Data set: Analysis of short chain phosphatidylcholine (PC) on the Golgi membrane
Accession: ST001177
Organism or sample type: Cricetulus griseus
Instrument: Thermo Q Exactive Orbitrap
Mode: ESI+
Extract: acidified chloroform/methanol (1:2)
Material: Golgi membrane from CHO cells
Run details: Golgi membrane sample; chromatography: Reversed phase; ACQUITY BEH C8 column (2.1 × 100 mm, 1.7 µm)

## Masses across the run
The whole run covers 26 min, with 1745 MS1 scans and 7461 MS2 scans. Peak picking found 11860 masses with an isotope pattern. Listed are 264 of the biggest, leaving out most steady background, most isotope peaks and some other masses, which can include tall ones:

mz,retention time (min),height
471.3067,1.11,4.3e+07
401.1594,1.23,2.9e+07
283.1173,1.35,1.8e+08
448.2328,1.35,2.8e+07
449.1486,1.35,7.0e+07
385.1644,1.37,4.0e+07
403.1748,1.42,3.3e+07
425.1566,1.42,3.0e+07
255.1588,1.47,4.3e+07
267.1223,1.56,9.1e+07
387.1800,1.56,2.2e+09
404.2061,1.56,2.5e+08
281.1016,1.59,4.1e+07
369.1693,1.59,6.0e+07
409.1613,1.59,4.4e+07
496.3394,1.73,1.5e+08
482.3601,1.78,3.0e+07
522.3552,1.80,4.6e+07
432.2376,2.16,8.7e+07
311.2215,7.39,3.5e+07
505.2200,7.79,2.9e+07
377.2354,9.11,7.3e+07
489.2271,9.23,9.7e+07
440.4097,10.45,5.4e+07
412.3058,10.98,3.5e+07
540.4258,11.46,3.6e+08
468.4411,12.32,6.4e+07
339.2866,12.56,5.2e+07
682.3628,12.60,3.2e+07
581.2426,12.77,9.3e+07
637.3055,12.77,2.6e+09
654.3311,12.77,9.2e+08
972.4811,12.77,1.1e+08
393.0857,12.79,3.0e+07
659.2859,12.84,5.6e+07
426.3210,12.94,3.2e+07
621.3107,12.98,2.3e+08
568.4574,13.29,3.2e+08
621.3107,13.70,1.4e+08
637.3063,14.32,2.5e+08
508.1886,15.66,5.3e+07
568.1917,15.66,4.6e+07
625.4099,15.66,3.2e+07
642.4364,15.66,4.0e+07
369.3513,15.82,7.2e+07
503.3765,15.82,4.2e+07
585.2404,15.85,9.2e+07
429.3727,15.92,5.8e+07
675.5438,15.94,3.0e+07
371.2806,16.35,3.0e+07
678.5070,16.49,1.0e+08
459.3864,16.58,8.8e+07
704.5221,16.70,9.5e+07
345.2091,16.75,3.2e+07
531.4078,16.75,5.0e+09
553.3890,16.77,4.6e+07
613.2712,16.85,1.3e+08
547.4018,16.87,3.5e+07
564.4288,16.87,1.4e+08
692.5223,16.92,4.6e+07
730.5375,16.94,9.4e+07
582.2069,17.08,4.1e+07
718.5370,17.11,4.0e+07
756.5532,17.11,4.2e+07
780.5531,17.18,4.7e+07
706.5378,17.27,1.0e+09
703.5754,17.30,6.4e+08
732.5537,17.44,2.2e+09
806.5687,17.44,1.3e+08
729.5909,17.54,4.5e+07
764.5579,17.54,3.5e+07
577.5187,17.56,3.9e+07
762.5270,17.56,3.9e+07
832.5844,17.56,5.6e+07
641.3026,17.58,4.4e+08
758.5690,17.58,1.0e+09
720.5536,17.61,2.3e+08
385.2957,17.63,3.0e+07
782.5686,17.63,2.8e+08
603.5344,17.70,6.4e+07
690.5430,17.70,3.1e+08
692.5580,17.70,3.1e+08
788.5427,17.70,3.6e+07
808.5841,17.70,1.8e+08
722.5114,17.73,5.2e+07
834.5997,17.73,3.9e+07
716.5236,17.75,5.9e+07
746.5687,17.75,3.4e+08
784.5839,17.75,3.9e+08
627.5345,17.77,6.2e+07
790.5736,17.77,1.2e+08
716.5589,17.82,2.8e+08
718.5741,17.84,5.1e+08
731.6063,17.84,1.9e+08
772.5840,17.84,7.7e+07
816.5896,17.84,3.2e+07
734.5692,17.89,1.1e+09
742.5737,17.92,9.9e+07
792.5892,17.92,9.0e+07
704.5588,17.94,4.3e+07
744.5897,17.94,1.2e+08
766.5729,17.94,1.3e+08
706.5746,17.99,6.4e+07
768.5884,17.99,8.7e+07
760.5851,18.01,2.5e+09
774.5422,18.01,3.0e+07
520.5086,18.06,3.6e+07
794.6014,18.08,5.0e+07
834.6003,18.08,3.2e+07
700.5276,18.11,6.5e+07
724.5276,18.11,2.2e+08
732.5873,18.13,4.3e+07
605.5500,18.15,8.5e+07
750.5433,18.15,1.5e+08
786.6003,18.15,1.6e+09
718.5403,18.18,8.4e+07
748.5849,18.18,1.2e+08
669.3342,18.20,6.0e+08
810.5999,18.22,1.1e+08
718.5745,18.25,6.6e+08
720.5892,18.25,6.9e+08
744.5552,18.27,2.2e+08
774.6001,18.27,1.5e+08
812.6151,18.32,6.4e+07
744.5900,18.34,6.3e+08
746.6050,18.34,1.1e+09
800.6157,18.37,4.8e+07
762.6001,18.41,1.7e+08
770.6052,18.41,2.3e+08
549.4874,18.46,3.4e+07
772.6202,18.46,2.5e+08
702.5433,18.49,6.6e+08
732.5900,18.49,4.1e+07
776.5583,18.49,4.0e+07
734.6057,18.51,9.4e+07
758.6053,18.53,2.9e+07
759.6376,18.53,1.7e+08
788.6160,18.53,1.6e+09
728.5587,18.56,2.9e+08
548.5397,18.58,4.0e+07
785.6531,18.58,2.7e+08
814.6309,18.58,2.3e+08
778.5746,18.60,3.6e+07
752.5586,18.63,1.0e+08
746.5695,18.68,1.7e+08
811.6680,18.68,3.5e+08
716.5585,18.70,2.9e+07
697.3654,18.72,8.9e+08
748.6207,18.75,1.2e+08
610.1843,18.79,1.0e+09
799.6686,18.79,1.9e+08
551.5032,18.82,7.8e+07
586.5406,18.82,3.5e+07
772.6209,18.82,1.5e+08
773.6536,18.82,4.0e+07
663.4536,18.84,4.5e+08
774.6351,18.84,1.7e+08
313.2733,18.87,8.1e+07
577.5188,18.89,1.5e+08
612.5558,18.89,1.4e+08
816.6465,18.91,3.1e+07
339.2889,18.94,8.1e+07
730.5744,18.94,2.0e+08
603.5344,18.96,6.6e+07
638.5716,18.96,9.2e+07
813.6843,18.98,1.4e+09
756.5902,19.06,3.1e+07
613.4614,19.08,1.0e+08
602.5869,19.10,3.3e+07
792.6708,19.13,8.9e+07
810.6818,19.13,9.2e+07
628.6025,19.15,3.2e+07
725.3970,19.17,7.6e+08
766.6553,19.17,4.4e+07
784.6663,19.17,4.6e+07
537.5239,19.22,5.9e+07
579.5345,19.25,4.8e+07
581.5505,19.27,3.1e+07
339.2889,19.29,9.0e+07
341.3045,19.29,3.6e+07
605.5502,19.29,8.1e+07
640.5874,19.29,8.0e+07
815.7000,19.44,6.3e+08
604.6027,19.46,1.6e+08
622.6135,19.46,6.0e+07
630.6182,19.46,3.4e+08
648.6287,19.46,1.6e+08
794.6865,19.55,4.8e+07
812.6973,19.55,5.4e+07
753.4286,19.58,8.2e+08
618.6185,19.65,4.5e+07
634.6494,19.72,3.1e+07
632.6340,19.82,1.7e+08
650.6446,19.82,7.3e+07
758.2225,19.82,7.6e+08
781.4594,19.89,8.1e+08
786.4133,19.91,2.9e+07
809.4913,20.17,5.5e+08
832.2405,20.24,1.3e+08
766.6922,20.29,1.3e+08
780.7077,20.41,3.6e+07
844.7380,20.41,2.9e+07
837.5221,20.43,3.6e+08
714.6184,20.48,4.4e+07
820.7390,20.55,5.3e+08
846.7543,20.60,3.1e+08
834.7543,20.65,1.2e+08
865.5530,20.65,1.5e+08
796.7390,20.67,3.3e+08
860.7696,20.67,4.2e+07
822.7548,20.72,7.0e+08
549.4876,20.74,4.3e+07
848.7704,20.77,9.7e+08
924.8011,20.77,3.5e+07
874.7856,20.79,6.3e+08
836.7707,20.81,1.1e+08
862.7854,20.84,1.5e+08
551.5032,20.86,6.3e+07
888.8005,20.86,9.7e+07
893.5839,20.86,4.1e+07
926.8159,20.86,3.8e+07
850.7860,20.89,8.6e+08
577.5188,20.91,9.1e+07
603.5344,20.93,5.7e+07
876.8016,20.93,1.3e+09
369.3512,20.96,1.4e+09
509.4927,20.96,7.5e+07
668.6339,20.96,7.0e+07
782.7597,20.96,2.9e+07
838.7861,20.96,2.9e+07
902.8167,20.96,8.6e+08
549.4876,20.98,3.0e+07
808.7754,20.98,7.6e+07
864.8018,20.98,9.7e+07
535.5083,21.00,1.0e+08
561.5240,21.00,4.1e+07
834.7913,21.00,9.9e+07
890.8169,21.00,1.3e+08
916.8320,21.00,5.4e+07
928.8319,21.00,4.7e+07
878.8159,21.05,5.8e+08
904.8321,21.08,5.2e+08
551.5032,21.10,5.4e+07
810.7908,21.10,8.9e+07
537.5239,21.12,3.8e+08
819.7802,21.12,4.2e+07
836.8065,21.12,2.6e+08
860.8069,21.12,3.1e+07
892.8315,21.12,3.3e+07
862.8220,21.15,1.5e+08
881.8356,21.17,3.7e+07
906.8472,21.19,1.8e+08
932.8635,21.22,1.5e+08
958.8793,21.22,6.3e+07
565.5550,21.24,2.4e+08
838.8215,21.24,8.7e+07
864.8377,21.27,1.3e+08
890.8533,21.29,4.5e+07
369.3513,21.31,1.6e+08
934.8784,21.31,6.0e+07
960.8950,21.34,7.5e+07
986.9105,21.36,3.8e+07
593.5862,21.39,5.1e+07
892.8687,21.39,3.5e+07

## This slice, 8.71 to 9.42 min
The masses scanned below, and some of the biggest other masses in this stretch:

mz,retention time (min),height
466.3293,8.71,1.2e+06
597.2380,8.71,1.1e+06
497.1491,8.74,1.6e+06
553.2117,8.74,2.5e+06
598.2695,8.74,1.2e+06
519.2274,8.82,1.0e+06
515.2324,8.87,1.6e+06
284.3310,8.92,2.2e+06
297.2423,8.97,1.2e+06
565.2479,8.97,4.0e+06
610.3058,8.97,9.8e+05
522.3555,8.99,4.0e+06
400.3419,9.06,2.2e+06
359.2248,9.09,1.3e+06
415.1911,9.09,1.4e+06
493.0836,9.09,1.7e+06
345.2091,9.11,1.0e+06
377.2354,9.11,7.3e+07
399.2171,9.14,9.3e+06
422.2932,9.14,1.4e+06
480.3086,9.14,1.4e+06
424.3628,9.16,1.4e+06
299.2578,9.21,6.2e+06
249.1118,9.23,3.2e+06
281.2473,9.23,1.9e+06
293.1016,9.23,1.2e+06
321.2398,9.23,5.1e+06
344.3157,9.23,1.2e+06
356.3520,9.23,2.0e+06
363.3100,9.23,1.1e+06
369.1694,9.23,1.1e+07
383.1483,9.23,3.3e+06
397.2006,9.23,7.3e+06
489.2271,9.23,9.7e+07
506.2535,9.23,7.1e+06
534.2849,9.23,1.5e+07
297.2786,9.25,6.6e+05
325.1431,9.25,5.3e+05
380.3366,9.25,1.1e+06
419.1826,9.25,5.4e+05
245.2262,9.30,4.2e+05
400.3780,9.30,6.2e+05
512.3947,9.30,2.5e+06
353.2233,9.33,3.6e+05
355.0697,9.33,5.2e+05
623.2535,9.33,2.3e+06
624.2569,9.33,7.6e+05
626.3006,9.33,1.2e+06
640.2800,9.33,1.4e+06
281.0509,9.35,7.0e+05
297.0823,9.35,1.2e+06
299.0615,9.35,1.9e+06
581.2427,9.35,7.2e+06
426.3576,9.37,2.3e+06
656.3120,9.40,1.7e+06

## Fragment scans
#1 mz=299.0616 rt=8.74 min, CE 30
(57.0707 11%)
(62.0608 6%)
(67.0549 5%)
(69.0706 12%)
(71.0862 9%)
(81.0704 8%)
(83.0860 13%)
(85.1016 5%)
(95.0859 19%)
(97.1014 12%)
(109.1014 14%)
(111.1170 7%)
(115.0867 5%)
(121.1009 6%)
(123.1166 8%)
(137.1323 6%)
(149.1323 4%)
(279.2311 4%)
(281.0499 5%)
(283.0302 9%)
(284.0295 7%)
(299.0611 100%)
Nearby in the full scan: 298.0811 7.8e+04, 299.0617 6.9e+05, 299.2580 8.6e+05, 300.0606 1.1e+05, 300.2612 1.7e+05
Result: Small ions: 97.1014 C7H13+, 95.0859 C7H11+, 85.1016 C6H13+, 83.0860 C6H11+, 81.0704 C6H9+, 71.0862 C5H11+, 69.0706 C5H9+, 67.0549 C5H7+. No confident formula. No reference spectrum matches. The spectrum may be mixed.

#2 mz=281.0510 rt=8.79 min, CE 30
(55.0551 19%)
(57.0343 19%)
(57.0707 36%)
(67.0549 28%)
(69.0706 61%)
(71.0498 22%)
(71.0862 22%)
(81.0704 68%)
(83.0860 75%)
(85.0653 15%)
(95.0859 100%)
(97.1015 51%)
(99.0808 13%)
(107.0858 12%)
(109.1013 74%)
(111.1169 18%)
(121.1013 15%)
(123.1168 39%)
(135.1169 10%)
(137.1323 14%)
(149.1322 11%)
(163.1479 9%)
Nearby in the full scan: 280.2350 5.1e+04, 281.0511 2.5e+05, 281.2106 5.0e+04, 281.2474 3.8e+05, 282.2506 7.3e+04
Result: Small ions: 71.0862 C5H11+, 71.0498 C4H7O+, 69.0706 C5H9+, 67.0549 C5H7+. No confident formula. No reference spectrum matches. The spectrum may be mixed.

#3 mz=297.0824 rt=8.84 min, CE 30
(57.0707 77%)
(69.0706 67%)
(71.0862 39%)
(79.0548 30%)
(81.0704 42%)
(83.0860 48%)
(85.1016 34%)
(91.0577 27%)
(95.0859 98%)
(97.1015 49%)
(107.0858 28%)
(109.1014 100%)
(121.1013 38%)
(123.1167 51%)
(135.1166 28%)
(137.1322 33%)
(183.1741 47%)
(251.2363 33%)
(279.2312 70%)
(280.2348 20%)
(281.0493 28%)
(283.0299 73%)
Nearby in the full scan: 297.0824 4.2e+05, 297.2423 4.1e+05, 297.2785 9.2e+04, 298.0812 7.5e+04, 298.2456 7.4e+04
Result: Small ions: 95.0859 C7H11+, 85.1016 C6H13+, 83.0860 C6H11+, 81.0704 C6H9+, 79.0548 C6H7+, 71.0862 C5H11+, 69.0706 C5H9+. No confident formula. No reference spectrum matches. The spectrum may be mixed.

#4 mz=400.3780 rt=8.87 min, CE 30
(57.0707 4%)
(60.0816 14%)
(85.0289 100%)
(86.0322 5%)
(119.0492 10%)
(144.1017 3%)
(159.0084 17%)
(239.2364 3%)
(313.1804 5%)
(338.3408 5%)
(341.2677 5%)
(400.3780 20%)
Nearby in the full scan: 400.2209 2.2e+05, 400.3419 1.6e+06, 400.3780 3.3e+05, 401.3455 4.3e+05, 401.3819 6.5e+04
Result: Ranked ion formulas (unconfirmed): C24H50NO3+, score 0.65. If right, neutral C24H49NO3, [M+H]+. Assuming C24H50NO3+: assigned product ions: 85.0289 C4H5O2+, 60.0816 C3H10N+. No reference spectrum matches. The spectrum may be mixed.

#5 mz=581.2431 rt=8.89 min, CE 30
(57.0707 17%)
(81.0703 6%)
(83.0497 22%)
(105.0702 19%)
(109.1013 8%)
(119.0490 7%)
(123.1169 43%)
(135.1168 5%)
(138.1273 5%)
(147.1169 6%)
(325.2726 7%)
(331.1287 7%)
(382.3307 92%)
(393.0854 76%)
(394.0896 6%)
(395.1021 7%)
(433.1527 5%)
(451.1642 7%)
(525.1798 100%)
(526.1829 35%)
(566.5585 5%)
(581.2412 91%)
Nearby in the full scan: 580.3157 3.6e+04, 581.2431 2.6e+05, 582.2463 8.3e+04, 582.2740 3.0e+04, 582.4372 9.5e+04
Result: Small ions: 147.1169 C11H15+, 135.1168 C10H15+, 109.1013 C8H13+, 105.0702 C8H9+, 83.0497 C5H7O+, 81.0703 C6H9+. No confident formula. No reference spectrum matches.

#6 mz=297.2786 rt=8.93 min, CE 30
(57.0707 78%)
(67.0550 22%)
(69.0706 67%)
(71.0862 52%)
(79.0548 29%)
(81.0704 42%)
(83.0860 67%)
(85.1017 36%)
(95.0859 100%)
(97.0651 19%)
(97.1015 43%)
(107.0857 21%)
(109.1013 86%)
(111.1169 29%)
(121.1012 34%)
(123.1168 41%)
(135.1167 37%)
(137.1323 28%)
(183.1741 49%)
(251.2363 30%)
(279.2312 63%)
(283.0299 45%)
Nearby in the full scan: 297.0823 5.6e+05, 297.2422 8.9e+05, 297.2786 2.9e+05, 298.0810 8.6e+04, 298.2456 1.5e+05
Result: The ion is C19H37O2+.
Assigned peaks: 57.0707 C4H9+ | 67.0550 C5H7+ | 69.0706 C5H9+ | 71.0862 C5H11+ | 79.0548 C6H7+ | 81.0704 C6H9+ | 83.0860 C6H11+ | 85.1017 C6H13+ | 95.0859 C7H11+ | 97.0651 C6H9O+ | 97.1015 C7H13+ | 107.0857 C8H11+ | 109.1013 C8H13+ | 111.1169 C8H15+ | 121.1012 C9H13+ | 135.1167 C10H15+ | 137.1323 C10H17+ | 183.1741 C12H23O+

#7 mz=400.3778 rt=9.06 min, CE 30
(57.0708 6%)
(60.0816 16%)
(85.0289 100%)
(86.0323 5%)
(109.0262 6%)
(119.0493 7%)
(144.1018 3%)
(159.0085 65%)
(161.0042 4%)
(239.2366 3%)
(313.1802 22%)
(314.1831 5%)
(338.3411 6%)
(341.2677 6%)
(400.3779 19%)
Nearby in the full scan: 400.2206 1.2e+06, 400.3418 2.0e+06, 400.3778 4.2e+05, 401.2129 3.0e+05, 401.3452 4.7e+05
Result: Ion formula probably C24H50NO3+. The call may need more than this one scan. The spectrum may be mixed.
Assigned peaks: 57.0708 C4H9+ | 60.0816 C3H10N+ | 85.0289 C4H5O2+ | 338.3411 C22H44NO+ | 400.3779 C24H50NO3+ (precursor)

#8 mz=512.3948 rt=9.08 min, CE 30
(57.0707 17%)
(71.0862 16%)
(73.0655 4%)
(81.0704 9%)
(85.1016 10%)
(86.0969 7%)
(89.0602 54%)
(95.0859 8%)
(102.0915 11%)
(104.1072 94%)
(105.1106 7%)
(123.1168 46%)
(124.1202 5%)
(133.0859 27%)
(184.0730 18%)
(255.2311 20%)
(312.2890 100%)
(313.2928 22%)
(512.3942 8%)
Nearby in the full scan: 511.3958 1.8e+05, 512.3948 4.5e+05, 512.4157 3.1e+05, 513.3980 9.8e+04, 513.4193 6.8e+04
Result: Likely formula C29H53NO6 ([M+H]+, ion C29H54NO6+). This scan alone may not settle the call.
Assigned peaks: 57.0707 C4H9+ | 71.0862 C5H11+ | 73.0655 C4H9O+ | 81.0704 C6H9+ | 85.1016 C6H13+ | 86.0969 C5H12N+ | 95.0859 C7H11+ | 102.0915 C5H12NO+ | 104.1072 C5H14NO+ | 512.3942 C29H54NO6+ (precursor)
Structure candidates for C29H53NO6 [M+H]+, most likely first: CCCCCCCCCCCCCC(=O)OCCN1C(C)(C)CC(OC(=O)CCC(=O)O)CC1(C)C (in silico): 0.13 | something else: 0.87

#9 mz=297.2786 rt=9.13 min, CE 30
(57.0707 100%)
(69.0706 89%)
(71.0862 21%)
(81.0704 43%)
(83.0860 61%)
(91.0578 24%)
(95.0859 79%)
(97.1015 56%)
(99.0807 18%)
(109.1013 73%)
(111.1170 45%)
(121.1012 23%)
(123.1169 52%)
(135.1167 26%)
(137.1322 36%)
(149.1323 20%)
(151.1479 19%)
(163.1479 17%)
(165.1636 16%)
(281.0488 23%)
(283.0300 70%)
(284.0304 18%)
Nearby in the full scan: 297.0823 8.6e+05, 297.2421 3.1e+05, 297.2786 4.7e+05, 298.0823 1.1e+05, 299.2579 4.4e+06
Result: A weak lead: FA 18:1 methyl ester, C19H36O2, [M+H]+. The spectrum may be mixed.
Assigned peaks: 57.0707 C4H9+ | 69.0706 C5H9+ | 71.0862 C5H11+ | 81.0704 C6H9+ | 83.0860 C6H11+ | 95.0859 C7H11+ | 97.1015 C7H13+ | 99.0807 C6H11O+ | 109.1013 C8H13+ | 111.1170 C8H15+ | 121.1012 C9H13+ | 135.1167 C10H15+ | 137.1322 C10H17+ | 149.1323 C11H17+ | 151.1479 C11H19+ | 163.1479 C12H19+ | 165.1636 C12H21+

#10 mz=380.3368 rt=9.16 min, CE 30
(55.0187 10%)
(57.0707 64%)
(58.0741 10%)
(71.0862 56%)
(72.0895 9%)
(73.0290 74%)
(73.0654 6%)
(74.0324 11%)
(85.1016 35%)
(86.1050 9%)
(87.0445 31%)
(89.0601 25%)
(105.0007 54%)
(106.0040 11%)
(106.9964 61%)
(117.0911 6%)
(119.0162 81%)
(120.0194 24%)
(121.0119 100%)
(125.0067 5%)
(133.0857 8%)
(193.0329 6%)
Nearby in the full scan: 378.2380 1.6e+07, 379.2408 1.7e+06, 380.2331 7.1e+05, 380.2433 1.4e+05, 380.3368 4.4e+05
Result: Ion formula probably C20H46NO5+. The spectrum may be mixed.

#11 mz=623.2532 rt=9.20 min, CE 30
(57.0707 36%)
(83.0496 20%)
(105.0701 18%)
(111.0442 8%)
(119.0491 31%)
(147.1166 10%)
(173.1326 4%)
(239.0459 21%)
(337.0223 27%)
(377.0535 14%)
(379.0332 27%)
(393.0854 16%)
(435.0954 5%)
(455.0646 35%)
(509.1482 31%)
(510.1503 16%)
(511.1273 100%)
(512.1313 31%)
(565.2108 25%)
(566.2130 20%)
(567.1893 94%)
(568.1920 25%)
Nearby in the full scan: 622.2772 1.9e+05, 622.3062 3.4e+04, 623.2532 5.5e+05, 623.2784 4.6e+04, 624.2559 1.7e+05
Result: Small ions: 147.1166 C11H15+, 111.0442 C6H7O2+, 105.0701 C8H9+, 83.0496 C5H7O+. No confident formula. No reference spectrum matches.

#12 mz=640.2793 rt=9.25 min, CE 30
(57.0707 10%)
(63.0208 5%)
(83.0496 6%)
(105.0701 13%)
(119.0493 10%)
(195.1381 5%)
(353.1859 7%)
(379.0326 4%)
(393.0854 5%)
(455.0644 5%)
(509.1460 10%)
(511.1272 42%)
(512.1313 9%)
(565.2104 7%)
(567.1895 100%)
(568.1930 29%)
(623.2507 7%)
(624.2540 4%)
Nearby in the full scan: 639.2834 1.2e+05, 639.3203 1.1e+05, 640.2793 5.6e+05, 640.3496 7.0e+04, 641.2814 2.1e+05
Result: Small ions: 105.0701 C8H9+, 83.0496 C5H7O+. No confident formula. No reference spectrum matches.

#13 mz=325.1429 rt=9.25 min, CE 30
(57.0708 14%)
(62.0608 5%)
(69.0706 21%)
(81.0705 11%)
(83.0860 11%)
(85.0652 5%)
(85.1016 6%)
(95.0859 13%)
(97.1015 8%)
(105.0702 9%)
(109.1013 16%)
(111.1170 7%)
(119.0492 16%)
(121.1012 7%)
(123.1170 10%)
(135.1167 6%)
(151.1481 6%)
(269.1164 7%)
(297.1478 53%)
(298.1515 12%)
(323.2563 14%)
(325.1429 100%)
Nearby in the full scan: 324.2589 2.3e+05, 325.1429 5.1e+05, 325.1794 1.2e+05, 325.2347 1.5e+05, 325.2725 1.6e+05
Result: Ion formula probably C20H21O4+.
Assigned peaks: 57.0708 C4H9+ | 69.0706 C5H9+ | 81.0705 C6H9+ | 83.0860 C6H11+ | 85.0652 C5H9O+ | 85.1016 C6H13+ | 95.0859 C7H11+ | 97.1015 C7H13+ | 105.0702 C8H9+ | 109.1013 C8H13+ | 111.1170 C8H15+ | 119.0492 C8H7O+ | 121.1012 C9H13+ | 135.1167 C10H15+ | 325.1429 C20H21O4+ (precursor)

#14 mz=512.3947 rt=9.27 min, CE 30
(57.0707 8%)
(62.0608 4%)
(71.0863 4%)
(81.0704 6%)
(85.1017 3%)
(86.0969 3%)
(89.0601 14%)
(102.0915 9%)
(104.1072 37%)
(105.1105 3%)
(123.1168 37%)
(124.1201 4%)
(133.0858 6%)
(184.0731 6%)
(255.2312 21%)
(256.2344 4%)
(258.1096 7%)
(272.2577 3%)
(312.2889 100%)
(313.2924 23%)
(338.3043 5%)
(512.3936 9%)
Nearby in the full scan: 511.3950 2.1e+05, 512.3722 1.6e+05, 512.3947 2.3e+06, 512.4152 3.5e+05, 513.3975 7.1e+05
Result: Likely formula C29H53NO6 ([M+H]+, ion C29H54NO6+).

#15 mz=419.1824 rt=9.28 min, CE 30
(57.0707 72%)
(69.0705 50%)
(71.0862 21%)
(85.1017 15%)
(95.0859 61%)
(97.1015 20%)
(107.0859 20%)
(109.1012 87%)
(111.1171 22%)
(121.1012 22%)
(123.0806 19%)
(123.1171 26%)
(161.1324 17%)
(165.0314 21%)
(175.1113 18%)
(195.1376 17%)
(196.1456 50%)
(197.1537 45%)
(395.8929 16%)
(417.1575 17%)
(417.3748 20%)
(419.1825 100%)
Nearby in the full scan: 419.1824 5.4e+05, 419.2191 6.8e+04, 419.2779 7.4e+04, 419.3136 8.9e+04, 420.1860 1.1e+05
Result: Small ions: 161.1324 C12H17+, 123.0806 C8H11O+, 121.1012 C9H13+, 111.1171 C8H15+, 109.1012 C8H13+, 107.0859 C8H11+, 97.1015 C7H13+, 95.0859 C7H11+, 85.1017 C6H13+, 71.0862 C5H11+, 69.0705 C5H9+. No confident formula. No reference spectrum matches.

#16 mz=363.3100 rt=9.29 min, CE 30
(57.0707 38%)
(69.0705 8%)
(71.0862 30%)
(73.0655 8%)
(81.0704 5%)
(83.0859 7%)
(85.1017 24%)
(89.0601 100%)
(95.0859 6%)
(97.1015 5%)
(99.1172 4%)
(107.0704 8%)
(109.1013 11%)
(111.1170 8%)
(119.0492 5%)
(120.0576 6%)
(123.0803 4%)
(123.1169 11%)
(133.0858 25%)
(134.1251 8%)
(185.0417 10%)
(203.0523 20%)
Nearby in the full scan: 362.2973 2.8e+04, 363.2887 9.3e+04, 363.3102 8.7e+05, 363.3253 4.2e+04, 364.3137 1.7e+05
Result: [M+H]+ of C20H42O5; a weak lead is 3,6,9,12-Tetraoxatetracosan-1-ol, CCCCCCCCCCCCOCCOCCOCCOCCO or something close to it. Likely class: Organooxygen compounds.
Assigned peaks: 57.0707 C4H9+ | 69.0705 C5H9+ | 71.0862 C5H11+ | 73.0655 C4H9O+ | 81.0704 C6H9+ | 83.0859 C6H11+ | 85.1017 C6H13+ | 95.0859 C7H11+ | 97.1015 C7H13+ | 99.1172 C7H15+ | 107.0704 C4H11O3+ | 109.1013 C8H13+ | 111.1170 C8H15+ | 123.0803 C8H11O+

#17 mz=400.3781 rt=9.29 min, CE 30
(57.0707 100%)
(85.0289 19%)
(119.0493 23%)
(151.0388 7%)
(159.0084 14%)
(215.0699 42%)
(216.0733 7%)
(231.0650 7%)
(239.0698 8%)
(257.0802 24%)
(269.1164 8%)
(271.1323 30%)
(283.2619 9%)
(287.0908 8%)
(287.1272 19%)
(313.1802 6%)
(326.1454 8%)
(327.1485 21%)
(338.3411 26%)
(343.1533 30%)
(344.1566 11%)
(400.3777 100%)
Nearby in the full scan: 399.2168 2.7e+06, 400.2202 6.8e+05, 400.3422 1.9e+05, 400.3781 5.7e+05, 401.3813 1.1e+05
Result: Ion formula probably C24H50NO3+. The spectrum may be mixed.

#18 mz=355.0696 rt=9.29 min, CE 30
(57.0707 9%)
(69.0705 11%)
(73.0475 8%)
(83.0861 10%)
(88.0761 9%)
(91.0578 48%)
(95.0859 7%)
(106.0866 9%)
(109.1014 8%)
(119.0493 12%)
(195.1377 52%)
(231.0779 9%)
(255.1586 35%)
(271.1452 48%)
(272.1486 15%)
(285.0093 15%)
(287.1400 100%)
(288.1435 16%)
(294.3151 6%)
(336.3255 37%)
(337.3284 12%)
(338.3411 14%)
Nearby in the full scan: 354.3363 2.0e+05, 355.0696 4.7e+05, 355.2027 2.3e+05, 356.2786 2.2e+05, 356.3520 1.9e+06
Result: Small ions: 109.1014 C8H13+, 106.0866 C4H12NO2+, 95.0859 C7H11+, 88.0761 C4H10NO+, 83.0861 C6H11+, 69.0705 C5H9+. No confident formula. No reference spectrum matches. The spectrum may be mixed.

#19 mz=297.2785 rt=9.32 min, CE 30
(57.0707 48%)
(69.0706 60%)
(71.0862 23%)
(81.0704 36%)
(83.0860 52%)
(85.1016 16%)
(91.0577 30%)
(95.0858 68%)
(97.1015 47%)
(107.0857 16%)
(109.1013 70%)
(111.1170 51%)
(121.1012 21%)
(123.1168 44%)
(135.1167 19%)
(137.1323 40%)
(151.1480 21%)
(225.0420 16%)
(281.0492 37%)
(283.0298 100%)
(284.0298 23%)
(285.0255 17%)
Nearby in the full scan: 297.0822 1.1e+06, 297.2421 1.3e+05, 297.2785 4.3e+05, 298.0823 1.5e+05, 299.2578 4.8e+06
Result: Likely formula C19H36O2 ([M+H]+, ion C19H37O2+). The spectrum may be mixed.
Assigned peaks: 57.0707 C4H9+ | 69.0706 C5H9+ | 71.0862 C5H11+ | 81.0704 C6H9+ | 83.0860 C6H11+ | 85.1016 C6H13+ | 95.0858 C7H11+ | 97.1015 C7H13+ | 107.0857 C8H11+ | 109.1013 C8H13+ | 111.1170 C8H15+ | 121.1012 C9H13+ | 135.1167 C10H15+ | 137.1323 C10H17+ | 151.1480 C11H19+

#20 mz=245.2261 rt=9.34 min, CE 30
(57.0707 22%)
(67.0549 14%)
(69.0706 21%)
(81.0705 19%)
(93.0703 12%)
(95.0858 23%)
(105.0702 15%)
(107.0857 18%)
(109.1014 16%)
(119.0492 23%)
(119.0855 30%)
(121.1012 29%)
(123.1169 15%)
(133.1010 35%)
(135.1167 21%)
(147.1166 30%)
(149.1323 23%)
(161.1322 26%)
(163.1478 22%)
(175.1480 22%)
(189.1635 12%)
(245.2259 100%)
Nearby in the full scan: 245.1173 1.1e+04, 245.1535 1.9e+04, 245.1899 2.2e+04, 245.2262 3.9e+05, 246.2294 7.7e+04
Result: The ion is C18H29+.
Assigned peaks: 57.0707 C4H9+ | 67.0549 C5H7+ | 69.0706 C5H9+ | 81.0705 C6H9+ | 93.0703 C7H9+ | 95.0858 C7H11+ | 105.0702 C8H9+ | 107.0857 C8H11+ | 109.1014 C8H13+ | 119.0855 C9H11+ | 121.1012 C9H13+ | 133.1010 C10H13+ | 135.1167 C10H15+ | 147.1166 C11H15+ | 149.1323 C11H17+ | 161.1322 C12H17+ | 163.1478 C12H19+ | 175.1480 C13H19+ | 189.1635 C14H21+ | 245.2259 C18H29+ (precursor)

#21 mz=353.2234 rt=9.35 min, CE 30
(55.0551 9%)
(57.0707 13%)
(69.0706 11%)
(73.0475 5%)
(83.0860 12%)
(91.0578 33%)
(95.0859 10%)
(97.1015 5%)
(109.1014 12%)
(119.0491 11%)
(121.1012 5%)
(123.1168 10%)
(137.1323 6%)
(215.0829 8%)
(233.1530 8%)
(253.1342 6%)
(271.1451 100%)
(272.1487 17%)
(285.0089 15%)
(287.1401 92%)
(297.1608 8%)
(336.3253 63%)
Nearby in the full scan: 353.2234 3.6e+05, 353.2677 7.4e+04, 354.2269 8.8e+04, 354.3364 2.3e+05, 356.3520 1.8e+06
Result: Small ions: 137.1323 C10H17+, 121.1012 C9H13+, 109.1014 C8H13+, 97.1015 C7H13+, 95.0859 C7H11+, 83.0860 C6H11+, 69.0706 C5H9+. No confident formula. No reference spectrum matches.

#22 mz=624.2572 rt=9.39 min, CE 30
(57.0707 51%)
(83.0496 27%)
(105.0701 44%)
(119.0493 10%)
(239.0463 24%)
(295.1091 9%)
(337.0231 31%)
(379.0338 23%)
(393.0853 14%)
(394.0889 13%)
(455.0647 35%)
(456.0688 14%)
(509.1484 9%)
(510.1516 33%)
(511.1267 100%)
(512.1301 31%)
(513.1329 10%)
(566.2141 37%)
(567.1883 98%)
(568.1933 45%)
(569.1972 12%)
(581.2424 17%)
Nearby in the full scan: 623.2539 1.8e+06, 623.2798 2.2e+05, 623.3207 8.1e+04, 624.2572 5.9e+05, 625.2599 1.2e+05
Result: Small ions: 105.0701 C8H9+, 83.0496 C5H7O+. No confident formula. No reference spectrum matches.

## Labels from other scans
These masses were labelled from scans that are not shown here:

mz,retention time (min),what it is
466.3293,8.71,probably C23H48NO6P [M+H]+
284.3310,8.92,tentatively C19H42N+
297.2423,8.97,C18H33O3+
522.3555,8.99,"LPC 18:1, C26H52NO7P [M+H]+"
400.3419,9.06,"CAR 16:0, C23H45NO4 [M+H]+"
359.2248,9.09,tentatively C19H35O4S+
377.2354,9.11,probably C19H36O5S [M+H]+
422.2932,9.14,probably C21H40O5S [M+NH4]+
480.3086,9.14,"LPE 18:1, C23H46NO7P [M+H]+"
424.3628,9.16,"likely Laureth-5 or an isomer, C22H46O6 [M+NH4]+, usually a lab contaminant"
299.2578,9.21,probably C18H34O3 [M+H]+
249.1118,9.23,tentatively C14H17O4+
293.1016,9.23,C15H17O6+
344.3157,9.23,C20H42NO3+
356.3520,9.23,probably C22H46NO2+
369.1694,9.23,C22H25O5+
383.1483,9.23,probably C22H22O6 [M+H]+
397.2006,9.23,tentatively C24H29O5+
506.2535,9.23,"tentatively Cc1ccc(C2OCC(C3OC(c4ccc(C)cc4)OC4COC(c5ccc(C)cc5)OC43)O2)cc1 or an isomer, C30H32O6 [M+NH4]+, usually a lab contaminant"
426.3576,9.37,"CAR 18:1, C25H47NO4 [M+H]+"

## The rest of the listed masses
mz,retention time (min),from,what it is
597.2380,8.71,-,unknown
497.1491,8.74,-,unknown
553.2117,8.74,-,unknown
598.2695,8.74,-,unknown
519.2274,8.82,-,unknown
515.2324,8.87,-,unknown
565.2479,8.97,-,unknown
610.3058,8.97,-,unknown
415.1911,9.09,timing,probably [M+K]+ of the molecule that gives 377.2354 (C19H36O5S)
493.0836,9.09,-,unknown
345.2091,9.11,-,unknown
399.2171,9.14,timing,probably [M+Na]+ of the molecule that gives 377.2354 (C19H36O5S)
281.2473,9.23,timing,probably [M+H-H2O]+ of the molecule that gives 299.2578 (C18H34O3)
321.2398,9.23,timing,probably [M+Na]+ of the molecule that gives 299.2578 (C18H34O3)
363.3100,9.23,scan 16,"tentatively 3,6,9,12-Tetraoxatetracosan-1-ol or an isomer, C20H42O5 [M+H]+, usually a lab contaminant"
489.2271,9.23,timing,"probably [M+H]+ of the molecule that gives 506.2535 (C30H32O6), usually a lab contaminant"
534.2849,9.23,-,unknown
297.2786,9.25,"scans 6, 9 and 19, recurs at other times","tentatively FA 18:1 methyl ester, C19H36O2 [M+H]+ (the spectrum may be mixed) (perhaps background, or a peak's tail)"
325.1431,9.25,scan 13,tentatively C20H21O4+
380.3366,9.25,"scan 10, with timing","probably [M+NH4]+ of the molecule that gives 363.3100 (tentatively 3,6,9,12-Tetraoxatetracosan-1-ol or an isomer), usually a lab contaminant"
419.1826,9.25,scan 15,unknown
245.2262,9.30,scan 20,C18H29+
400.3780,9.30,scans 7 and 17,tentatively C24H50NO3+ (the spectrum may be mixed)
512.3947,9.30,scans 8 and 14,probably C29H53NO6 [M+H]+
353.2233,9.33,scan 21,unknown
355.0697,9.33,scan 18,unknown
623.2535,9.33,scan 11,unknown
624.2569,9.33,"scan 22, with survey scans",probably an isotope peak of 623.2535
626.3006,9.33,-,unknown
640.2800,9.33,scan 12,unknown
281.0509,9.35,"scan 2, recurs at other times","unknown (perhaps background, or a peak's tail)"
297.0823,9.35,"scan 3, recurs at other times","unknown (perhaps background, or a peak's tail)"
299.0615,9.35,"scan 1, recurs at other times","unknown (perhaps background, or a peak's tail)"
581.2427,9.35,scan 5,unknown
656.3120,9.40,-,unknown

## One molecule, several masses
- At 9.11 min, 3 masses probably come from one molecule, C19H36O5S: 377.2354 [M+H]+, 399.2171 [M+Na]+ and 415.1911 [M+K]+.
- At 9.21 min, 3 masses probably come from one molecule, C18H34O3: 299.2578 [M+H]+, 321.2398 [M+Na]+ and 281.2473 [M+H-H2O]+.
- At 9.23 min, 2 masses probably come from one molecule, tentatively 3,6,9,12-Tetraoxatetracosan-1-ol or an isomer (C20H42O5), usually a lab contaminant: 363.3100 [M+H]+ and 380.3366 [M+NH4]+.
- At 9.23 min, 2 masses probably come from one molecule, tentatively Cc1ccc(C2OCC(C3OC(c4ccc(C)cc4)OC4COC(c5ccc(C)cc5)OC43)O2)cc1 or an isomer (C30H32O6), usually a lab contaminant: 506.2535 [M+NH4]+ and 489.2271 [M+H]+.